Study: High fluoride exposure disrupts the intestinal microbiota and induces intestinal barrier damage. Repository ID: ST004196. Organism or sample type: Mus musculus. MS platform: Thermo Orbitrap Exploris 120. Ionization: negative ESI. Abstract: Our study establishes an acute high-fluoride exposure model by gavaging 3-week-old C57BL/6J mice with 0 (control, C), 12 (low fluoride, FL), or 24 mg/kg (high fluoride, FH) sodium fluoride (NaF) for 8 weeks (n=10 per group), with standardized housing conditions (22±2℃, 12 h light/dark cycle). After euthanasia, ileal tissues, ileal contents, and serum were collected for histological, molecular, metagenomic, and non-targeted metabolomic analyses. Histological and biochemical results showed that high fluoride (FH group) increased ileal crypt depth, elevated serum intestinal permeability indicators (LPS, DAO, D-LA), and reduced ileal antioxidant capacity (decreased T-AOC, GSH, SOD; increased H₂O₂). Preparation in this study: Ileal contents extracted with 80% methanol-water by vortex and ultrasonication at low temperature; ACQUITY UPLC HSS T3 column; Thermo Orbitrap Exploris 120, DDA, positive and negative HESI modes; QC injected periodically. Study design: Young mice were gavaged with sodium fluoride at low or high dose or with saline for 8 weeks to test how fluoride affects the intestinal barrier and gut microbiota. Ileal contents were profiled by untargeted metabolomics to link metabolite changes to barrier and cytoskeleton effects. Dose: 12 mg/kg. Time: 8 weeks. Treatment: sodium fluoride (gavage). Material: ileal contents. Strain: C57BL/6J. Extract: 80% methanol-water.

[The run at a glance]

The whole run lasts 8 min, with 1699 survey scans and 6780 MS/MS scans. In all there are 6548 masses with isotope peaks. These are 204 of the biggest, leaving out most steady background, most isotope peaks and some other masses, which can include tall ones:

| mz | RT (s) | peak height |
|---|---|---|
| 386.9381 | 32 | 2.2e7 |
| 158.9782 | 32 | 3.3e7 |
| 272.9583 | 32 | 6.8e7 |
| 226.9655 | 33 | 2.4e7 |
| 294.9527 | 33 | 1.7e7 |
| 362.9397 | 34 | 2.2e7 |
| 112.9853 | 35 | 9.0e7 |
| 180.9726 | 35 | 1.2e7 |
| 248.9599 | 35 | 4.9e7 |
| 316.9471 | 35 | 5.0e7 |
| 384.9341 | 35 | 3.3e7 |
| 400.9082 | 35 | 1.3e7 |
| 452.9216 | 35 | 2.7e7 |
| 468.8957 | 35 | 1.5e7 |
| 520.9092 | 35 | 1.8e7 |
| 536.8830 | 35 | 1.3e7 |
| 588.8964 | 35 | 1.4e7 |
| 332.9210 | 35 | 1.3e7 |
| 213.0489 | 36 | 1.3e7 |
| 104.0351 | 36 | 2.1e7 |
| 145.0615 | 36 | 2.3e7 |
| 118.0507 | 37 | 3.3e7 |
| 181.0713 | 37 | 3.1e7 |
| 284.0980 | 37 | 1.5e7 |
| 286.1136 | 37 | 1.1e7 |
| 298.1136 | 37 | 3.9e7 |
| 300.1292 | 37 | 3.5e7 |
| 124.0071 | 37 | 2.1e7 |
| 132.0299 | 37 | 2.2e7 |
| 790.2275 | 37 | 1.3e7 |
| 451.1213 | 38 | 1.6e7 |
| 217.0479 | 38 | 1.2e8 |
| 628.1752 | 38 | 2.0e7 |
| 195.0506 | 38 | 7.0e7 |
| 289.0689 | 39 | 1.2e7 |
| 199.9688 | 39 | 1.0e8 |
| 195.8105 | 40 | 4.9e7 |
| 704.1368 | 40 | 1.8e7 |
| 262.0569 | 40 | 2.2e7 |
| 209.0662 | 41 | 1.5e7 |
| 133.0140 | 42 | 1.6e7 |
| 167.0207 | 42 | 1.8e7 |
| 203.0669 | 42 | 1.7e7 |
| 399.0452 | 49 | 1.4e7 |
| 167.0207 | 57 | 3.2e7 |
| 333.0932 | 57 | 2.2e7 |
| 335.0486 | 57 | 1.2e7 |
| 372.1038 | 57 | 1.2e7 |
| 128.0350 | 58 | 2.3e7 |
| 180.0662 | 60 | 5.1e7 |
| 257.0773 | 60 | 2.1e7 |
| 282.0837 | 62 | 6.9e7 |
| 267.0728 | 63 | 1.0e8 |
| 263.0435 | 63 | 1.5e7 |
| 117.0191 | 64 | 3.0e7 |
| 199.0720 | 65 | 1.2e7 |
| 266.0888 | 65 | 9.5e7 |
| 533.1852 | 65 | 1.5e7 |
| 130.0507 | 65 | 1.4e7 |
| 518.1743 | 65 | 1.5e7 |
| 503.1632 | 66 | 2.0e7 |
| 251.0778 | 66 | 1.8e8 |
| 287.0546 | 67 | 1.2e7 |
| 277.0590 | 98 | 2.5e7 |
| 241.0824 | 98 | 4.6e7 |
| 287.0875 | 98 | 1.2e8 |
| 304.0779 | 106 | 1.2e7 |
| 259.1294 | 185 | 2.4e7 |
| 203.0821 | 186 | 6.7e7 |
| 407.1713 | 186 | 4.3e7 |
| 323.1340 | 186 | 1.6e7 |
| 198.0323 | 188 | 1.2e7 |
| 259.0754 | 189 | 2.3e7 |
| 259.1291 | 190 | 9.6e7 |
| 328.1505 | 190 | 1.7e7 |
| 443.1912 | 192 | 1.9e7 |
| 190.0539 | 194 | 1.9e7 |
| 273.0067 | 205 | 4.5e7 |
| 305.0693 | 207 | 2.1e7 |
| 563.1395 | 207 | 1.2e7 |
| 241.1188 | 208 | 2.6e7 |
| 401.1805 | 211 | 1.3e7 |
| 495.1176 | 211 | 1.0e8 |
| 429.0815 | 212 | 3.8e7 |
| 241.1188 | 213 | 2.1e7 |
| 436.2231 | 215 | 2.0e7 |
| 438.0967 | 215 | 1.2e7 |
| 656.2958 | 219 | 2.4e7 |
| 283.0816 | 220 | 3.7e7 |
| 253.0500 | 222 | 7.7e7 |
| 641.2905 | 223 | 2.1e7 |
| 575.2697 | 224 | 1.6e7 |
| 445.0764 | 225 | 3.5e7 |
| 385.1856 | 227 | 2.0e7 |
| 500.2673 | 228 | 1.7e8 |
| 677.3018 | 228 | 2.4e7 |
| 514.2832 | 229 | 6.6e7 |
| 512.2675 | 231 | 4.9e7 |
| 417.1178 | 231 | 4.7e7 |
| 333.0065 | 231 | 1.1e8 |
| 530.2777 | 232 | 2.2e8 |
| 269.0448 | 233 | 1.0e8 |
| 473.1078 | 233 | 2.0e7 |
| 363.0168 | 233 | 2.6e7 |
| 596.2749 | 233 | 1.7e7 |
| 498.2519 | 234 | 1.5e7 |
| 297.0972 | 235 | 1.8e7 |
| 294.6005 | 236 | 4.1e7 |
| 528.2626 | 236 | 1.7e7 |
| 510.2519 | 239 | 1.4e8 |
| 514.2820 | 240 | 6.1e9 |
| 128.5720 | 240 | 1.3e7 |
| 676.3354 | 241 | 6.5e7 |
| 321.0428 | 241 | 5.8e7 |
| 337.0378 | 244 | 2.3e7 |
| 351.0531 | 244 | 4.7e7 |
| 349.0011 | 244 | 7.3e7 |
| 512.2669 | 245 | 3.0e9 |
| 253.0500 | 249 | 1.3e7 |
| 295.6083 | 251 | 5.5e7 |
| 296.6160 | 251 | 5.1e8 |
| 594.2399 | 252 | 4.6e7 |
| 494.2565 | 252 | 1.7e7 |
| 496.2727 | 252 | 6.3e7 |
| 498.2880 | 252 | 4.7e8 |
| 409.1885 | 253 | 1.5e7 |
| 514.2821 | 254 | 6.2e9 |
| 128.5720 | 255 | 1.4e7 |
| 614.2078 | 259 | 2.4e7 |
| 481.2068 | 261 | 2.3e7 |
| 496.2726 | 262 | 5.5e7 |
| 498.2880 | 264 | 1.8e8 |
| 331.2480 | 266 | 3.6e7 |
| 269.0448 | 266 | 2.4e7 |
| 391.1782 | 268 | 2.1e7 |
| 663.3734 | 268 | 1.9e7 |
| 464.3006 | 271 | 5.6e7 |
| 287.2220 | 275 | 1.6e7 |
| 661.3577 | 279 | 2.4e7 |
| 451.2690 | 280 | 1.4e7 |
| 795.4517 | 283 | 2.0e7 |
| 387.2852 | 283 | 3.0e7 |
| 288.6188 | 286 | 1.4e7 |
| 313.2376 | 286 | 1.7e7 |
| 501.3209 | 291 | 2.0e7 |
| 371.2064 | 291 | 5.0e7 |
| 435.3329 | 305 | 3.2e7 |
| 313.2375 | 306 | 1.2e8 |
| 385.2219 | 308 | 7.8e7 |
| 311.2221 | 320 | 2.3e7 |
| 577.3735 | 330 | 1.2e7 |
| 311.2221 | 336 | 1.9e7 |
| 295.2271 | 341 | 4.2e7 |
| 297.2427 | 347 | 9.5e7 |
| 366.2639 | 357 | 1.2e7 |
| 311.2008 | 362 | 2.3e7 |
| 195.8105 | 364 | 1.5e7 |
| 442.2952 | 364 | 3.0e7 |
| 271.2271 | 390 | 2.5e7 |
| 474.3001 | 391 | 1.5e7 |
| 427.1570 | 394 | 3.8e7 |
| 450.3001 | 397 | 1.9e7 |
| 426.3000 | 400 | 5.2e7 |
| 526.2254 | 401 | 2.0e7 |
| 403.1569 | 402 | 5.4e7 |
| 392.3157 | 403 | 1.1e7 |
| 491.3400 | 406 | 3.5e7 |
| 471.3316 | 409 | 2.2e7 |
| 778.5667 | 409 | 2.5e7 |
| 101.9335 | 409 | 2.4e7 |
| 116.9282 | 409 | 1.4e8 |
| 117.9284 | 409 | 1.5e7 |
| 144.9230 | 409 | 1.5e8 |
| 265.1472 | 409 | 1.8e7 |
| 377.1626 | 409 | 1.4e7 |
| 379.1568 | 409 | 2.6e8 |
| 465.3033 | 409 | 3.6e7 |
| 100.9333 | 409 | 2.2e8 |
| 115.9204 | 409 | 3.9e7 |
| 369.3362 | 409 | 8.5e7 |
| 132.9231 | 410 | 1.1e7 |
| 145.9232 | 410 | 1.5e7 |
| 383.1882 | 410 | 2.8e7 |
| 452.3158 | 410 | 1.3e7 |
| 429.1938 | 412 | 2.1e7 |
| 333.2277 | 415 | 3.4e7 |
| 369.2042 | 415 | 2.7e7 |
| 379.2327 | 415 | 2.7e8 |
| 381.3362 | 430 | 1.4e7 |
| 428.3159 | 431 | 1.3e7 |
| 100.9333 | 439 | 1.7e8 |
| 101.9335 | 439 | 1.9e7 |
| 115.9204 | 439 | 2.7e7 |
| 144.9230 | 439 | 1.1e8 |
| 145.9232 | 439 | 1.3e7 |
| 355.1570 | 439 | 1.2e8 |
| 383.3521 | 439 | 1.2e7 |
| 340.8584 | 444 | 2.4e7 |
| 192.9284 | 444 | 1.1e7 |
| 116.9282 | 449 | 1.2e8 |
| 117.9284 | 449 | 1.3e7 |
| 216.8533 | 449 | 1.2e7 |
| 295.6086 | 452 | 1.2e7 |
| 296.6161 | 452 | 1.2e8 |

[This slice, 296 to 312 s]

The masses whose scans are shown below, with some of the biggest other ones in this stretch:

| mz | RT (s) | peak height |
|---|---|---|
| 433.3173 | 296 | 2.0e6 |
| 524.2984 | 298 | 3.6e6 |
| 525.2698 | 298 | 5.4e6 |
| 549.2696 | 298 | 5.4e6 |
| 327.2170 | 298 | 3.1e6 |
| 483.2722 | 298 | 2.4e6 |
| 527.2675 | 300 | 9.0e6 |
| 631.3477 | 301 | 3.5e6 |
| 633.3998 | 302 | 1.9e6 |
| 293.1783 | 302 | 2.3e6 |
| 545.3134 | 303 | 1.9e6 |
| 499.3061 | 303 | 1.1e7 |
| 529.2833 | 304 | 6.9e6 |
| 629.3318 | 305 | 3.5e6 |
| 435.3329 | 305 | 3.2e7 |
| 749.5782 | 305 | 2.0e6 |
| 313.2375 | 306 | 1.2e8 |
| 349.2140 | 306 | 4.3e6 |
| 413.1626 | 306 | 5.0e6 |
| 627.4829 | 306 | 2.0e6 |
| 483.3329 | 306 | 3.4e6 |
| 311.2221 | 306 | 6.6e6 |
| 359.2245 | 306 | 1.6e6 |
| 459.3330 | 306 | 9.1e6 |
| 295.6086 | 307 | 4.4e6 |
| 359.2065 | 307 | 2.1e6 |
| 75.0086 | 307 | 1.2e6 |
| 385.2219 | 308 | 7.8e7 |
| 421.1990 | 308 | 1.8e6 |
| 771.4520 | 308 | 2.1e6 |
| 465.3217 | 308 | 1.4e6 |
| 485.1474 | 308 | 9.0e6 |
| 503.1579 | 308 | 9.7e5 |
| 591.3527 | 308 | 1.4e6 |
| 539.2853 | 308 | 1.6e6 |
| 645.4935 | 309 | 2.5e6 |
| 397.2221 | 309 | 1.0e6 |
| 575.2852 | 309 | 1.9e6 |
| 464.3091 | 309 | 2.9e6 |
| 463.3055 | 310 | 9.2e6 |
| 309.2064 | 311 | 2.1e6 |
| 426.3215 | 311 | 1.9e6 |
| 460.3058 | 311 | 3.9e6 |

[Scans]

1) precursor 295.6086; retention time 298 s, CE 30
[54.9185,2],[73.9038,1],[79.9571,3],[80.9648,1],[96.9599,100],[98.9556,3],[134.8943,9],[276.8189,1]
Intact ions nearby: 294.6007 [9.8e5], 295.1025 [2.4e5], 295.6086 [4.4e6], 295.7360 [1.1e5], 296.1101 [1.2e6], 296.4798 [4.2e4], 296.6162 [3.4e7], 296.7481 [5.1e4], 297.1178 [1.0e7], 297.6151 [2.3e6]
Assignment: Reads as inorganic or metal-containing ion.

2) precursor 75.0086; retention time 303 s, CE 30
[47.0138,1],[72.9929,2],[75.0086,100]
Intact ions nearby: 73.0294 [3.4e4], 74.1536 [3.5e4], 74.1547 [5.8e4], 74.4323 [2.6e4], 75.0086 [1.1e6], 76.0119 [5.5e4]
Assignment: Composition C2H3O3-; not identified further. This scan alone may not settle the call.

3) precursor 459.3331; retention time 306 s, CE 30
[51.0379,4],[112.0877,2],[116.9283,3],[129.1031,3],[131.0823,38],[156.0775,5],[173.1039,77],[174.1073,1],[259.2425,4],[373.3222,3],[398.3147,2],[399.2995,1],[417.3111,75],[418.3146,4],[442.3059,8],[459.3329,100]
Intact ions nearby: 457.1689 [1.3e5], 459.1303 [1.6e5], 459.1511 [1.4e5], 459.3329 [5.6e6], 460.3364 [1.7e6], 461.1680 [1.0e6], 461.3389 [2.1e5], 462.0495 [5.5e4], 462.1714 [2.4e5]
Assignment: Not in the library, but it fragments like Arg-DCA (CC(CCC(=O)NC(CCCN=C(N)N)C(=O)O)C1CCC2C3CCC4CC(O)CCC4(C)C3CC(O)C12C) offset by -88.0524 = -C4H8O2. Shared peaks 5, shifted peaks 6. Ion C26H43N4O3-, neutral C26H44N4O3. The scaffold is a hypothesis.
Peak formulas, by exact mass: m/z 112.0877 C5H10N3-; m/z 129.1031 C6H13N2O-; m/z 131.0823 C5H11N2O2-; m/z 156.0775 C6H10N3O2-; m/z 173.1039 C6H13N4O2-; m/z 373.3222 C24H41N2O-; m/z 417.3111 C25H41N2O3-; m/z 442.3059 C26H40N3O3-; m/z 459.3329 C26H43N4O3- (precursor)

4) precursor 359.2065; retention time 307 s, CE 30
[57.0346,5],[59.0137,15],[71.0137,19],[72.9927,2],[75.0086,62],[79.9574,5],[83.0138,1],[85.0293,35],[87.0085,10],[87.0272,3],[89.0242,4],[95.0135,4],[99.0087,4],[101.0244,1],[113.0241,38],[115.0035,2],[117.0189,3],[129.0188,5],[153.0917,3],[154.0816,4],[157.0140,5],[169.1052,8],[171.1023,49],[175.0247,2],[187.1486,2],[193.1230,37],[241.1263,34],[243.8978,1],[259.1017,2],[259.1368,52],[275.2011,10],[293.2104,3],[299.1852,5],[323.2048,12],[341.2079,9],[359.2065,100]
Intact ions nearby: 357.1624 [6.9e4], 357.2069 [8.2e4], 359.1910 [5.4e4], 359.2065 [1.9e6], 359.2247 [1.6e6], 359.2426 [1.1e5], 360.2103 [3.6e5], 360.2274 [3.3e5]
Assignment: C18H31O7-; most likely C18H32O7 as [M-H]-. No structure assigned.
Peak formulas, by exact mass: m/z 57.0346 C3H5O-; m/z 59.0137 C2H3O2-; m/z 71.0137 C3H3O2-; m/z 75.0086 C2H3O3-; m/z 85.0293 C4H5O2-; m/z 87.0085 C3H3O3-; m/z 89.0242 C3H5O3-; m/z 95.0135 C5H3O2-; m/z 99.0087 C4H3O3-; m/z 113.0241 C5H5O3-; m/z 117.0189 C4H5O4-; m/z 129.0188 C5H5O4-; m/z 153.0917 C9H13O2-; m/z 157.0140 C6H5O5-; m/z 171.1023 C9H15O3-; m/z 193.1230 C12H17O2-; m/z 299.1852 C16H27O5-; m/z 359.2065 C18H31O7- (precursor)

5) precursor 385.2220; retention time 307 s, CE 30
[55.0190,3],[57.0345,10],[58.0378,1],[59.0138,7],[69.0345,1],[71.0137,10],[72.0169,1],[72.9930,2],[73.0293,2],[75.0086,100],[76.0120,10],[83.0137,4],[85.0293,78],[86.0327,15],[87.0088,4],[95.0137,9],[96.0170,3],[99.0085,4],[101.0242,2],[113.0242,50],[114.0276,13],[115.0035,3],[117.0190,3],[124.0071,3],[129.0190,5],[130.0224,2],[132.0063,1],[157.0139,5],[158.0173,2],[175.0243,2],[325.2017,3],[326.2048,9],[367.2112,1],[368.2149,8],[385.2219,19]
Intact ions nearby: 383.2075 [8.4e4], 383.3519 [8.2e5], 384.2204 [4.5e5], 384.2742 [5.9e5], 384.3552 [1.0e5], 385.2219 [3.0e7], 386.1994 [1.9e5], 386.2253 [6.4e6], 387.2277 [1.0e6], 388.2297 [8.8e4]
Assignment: C20H33O7-; most likely C20H34O7 as [M-H]-. No structure assigned.
Peak formulas, by exact mass: m/z 57.0345 C3H5O-; m/z 59.0138 C2H3O2-; m/z 71.0137 C3H3O2-; m/z 75.0086 C2H3O3-; m/z 85.0293 C4H5O2-; m/z 95.0137 C5H3O2-; m/z 99.0085 C4H3O3-; m/z 113.0242 C5H5O3-; m/z 129.0190 C5H5O4-; m/z 157.0139 C6H5O5-; m/z 385.2219 C20H33O7- (precursor)

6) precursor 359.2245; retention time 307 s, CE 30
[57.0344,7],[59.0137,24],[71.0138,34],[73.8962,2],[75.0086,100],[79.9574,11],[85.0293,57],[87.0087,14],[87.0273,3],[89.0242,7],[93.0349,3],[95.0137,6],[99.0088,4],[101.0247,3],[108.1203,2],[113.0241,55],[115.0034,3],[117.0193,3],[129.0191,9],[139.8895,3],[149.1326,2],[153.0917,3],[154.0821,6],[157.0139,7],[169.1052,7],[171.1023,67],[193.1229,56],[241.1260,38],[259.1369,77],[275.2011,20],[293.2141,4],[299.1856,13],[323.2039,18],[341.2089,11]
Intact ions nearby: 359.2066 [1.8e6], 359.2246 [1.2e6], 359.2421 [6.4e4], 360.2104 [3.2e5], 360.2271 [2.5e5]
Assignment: C19H33O6-; most likely C18H32O4 as [M+HCOO]-. No structure assigned. The selected precursor is its M+2 isotope peak. The spectrum may be mixed.

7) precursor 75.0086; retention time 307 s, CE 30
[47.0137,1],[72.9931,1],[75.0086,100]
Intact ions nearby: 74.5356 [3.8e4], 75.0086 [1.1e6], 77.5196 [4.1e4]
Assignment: Composition C2H3O3-; not identified further. This scan alone may not settle the call.

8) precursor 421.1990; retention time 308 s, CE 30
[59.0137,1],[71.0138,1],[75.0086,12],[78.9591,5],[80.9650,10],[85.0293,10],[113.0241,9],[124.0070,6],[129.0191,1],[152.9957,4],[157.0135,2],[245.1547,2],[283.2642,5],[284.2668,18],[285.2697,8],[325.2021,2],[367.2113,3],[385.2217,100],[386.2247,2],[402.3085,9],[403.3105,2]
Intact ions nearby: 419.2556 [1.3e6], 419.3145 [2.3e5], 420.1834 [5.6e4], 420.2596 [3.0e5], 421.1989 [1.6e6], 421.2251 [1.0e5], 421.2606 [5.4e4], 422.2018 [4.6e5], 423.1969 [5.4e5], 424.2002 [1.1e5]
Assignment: Comes out with scan 5, and together they fit one molecule, C20H34O7, as [M-H]- there and [M+Cl]- here. That would make the ion C20H34ClO7-.
Peak formulas, by exact mass: m/z 75.0086 C2H3O3-; m/z 78.9591 CClO2-; m/z 85.0293 C4H5O2-; m/z 113.0241 C5H5O3-; m/z 152.9957 C4H6ClO4-; m/z 385.2217 C20H33O7-

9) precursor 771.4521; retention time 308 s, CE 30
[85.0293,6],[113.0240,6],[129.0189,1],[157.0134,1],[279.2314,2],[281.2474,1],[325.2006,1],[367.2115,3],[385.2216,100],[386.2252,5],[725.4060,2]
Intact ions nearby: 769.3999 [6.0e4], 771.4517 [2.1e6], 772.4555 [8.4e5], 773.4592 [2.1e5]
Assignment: Comes out with scan 5, and the two masses fit one molecule, C20H34O7, as [M-H]- there and [2M-H]- here. From this scan alone: Possibly a dimer of the ion at 385.2216. By mass alone: 113.0240 C5H5O3-, 85.0293 C4H5O2-. No confident formula. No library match.

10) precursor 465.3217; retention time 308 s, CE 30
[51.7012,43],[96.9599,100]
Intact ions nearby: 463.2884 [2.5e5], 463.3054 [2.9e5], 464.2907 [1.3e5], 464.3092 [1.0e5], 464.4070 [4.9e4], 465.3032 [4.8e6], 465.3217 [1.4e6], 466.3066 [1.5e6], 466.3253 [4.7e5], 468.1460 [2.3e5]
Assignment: Tentative composition C27H45O6-. This scan alone may not settle the call. The spectrum may be mixed.

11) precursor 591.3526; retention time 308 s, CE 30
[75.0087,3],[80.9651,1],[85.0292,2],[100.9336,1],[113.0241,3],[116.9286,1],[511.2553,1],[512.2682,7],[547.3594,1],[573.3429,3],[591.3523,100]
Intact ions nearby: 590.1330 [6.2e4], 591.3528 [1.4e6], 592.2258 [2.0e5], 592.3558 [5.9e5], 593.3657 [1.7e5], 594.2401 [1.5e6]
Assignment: Tentative composition C33H51O9-. This ion alone may not settle the call.
Peak formulas, by exact mass: m/z 75.0087 C2H3O3-; m/z 85.0292 C4H5O2-; m/z 113.0241 C5H5O3-; m/z 573.3429 C33H49O8-; m/z 591.3523 C33H51O9- (precursor)

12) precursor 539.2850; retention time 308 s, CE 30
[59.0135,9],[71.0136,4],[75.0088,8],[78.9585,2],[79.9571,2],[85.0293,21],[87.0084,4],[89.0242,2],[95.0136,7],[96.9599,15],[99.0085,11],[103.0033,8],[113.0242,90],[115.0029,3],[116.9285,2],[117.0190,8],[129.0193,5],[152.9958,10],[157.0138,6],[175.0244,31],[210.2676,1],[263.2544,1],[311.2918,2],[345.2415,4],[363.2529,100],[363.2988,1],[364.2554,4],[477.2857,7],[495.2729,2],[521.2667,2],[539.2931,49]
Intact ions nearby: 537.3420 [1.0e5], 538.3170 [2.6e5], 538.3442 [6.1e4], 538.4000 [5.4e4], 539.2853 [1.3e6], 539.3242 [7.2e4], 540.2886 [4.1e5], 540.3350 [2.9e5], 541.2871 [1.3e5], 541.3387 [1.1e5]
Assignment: Tentative composition C28H43O10-.
Peak formulas, by exact mass: m/z 59.0135 C2H3O2-; m/z 71.0136 C3H3O2-; m/z 75.0088 C2H3O3-; m/z 85.0293 C4H5O2-; m/z 95.0136 C5H3O2-; m/z 99.0085 C4H3O3-; m/z 103.0033 C3H3O4-; m/z 113.0242 C5H5O3-; m/z 117.0190 C4H5O4-; m/z 129.0193 C5H5O4-; m/z 157.0138 C6H5O5-; m/z 175.0244 C6H7O6-; m/z 363.2529 C22H35O4-; m/z 477.2857 C27H41O7-

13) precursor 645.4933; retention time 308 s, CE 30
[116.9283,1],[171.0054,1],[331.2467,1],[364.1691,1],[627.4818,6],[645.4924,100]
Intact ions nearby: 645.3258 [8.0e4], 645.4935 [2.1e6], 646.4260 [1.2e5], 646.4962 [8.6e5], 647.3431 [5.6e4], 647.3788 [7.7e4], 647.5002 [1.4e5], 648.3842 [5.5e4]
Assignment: C36H69O9-; most likely C36H70O9 as [M-H]-. No structure assigned.
Peak formulas, by exact mass: m/z 627.4818 C36H67O8-; m/z 645.4924 C36H69O9- (precursor)
Chance of each structure for C36H70O9 [M-H]-: O=C(O)CCCCCCCC(O)C(O)CCCCCCCCOC(=O)CCCCCCCC(O)C(O)CCCCCCCCO: 0.24; O=C(O)CCCCCCCC(OC(CCCCCCCC(=O)O)C(O)CCCCCCCCO)C(O)CCCCCCCCO (in silico): 0.03; none of these: 0.73

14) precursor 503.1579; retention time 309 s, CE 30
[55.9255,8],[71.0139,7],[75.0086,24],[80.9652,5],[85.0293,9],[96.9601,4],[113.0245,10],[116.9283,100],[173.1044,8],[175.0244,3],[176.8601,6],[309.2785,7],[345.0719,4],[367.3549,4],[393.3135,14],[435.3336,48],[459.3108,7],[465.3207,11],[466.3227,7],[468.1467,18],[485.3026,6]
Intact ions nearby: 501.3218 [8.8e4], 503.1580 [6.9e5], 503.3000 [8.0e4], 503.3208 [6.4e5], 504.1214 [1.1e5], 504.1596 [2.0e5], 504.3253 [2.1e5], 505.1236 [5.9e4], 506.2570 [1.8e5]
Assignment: By mass alone: 173.1044 C6H13N4O2-, 113.0245 C5H5O3-, 85.0293 C4H5O2-, 75.0086 C2H3O3-, 71.0139 C3H3O2-. No confident formula. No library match. The spectrum may be mixed.

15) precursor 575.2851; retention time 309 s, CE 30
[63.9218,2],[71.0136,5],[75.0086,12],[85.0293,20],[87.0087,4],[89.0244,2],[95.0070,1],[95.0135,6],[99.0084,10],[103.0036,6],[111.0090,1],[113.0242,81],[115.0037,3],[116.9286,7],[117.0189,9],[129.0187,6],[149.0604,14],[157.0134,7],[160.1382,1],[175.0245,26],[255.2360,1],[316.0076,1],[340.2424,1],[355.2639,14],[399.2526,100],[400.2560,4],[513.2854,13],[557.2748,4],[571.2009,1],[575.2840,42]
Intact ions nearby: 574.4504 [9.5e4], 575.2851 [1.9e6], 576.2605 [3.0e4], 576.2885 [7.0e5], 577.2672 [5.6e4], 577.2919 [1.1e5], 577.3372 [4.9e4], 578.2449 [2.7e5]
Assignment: Composition C31H43O10-; not identified further.
Peak formulas, by exact mass: m/z 71.0136 C3H3O2-; m/z 75.0086 C2H3O3-; m/z 85.0293 C4H5O2-; m/z 87.0087 C3H3O3-; m/z 95.0135 C5H3O2-; m/z 99.0084 C4H3O3-; m/z 103.0036 C3H3O4-; m/z 113.0242 C5H5O3-; m/z 117.0189 C4H5O4-; m/z 129.0187 C5H5O4-; m/z 149.0604 C9H9O2-; m/z 157.0134 C6H5O5-; m/z 175.0245 C6H7O6-; m/z 355.2639 C24H35O2-; m/z 399.2526 C25H35O4-; m/z 513.2854 C30H41O7-; m/z 575.2840 C31H43O10- (precursor)

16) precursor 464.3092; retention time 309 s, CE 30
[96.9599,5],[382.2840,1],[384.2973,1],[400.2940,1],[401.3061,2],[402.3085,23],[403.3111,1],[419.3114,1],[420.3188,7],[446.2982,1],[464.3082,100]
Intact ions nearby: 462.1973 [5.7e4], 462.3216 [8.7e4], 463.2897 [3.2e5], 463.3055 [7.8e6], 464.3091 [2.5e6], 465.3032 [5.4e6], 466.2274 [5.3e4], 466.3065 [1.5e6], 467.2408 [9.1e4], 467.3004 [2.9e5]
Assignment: Composition C27H43O6-; not identified further. The selected precursor is its M+1 isotope peak.

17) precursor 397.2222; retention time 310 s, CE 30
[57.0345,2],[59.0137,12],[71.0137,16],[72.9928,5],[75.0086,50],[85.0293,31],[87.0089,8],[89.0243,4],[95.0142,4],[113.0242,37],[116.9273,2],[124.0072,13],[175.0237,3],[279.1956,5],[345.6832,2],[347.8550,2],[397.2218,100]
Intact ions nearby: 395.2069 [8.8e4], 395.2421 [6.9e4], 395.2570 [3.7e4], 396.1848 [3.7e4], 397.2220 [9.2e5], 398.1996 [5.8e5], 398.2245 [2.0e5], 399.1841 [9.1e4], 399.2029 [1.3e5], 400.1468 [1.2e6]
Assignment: Composition C21H33O7-; not identified further.
Peak formulas, by exact mass: m/z 57.0345 C3H5O-; m/z 59.0137 C2H3O2-; m/z 71.0137 C3H3O2-; m/z 72.9928 C2HO3-; m/z 75.0086 C2H3O3-; m/z 85.0293 C4H5O2-; m/z 87.0089 C3H3O3-; m/z 89.0243 C3H5O3-; m/z 95.0142 C5H3O2-; m/z 113.0242 C5H5O3-; m/z 175.0237 C6H7O6-; m/z 279.1956 C17H27O3-; m/z 397.2218 C21H33O7- (precursor)

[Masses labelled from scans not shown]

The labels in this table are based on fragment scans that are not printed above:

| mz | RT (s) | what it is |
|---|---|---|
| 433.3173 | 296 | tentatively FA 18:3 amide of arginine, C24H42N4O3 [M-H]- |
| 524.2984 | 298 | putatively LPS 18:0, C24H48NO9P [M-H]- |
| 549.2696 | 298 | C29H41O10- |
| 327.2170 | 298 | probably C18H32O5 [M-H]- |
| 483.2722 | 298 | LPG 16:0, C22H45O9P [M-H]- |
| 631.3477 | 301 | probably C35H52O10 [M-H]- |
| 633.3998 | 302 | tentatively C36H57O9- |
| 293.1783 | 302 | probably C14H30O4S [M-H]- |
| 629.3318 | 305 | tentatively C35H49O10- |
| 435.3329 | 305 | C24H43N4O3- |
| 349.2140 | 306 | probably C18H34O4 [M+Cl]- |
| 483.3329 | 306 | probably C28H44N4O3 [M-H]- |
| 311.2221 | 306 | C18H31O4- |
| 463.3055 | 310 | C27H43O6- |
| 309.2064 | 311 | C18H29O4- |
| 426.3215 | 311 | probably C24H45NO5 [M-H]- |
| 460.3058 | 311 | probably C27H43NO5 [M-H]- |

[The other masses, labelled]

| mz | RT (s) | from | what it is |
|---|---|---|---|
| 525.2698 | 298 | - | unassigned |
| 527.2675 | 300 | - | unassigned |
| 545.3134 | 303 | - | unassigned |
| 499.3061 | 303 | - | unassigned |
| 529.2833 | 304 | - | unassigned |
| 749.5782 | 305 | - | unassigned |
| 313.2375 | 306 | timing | probably [M-H]- of the molecule that gives 349.2140 (C18H34O4) |
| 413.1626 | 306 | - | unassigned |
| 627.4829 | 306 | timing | probably [2M-H]- of the molecule that gives 349.2140 (C18H34O4) |
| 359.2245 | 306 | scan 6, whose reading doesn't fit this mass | unassigned |
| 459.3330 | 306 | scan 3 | C26H43N4O3- |
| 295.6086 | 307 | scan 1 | probably an inorganic or metal-containing ion |
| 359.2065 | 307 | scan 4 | probably C18H32O7 [M-H]- |
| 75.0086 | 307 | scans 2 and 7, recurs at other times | probably C2H3O3- (perhaps background, or a peak's tail) |
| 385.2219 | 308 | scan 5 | probably C20H34O7 [M-H]- |
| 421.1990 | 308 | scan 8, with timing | probably [M+Cl]- of the molecule that gives 385.2219 (C20H34O7) |
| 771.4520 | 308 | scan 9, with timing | probably [2M-H]- of the molecule that gives 385.2219 (C20H34O7) |
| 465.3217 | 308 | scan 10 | tentatively C27H45O6- (the spectrum may be mixed) |
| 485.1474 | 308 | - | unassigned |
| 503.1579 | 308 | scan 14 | unassigned |
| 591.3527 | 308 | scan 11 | tentatively C33H51O9- |
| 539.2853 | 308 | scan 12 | tentatively C28H43O10- |
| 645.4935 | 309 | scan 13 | probably C36H70O9 [M-H]- |
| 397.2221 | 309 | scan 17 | C21H33O7- |
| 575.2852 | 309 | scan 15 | C31H43O10- |
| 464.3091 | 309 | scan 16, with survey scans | probably an isotope peak of 463.3055 |

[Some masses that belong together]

- At 306 s, 3 masses probably come from one molecule, C18H34O4: 349.2140 [M+Cl]-, 313.2375 [M-H]- and 627.4829 [2M-H]-.
- At 308 s, 3 masses probably come from one molecule, C20H34O7: 385.2219 [M-H]-, 421.1990 [M+Cl]- and 771.4520 [2M-H]-.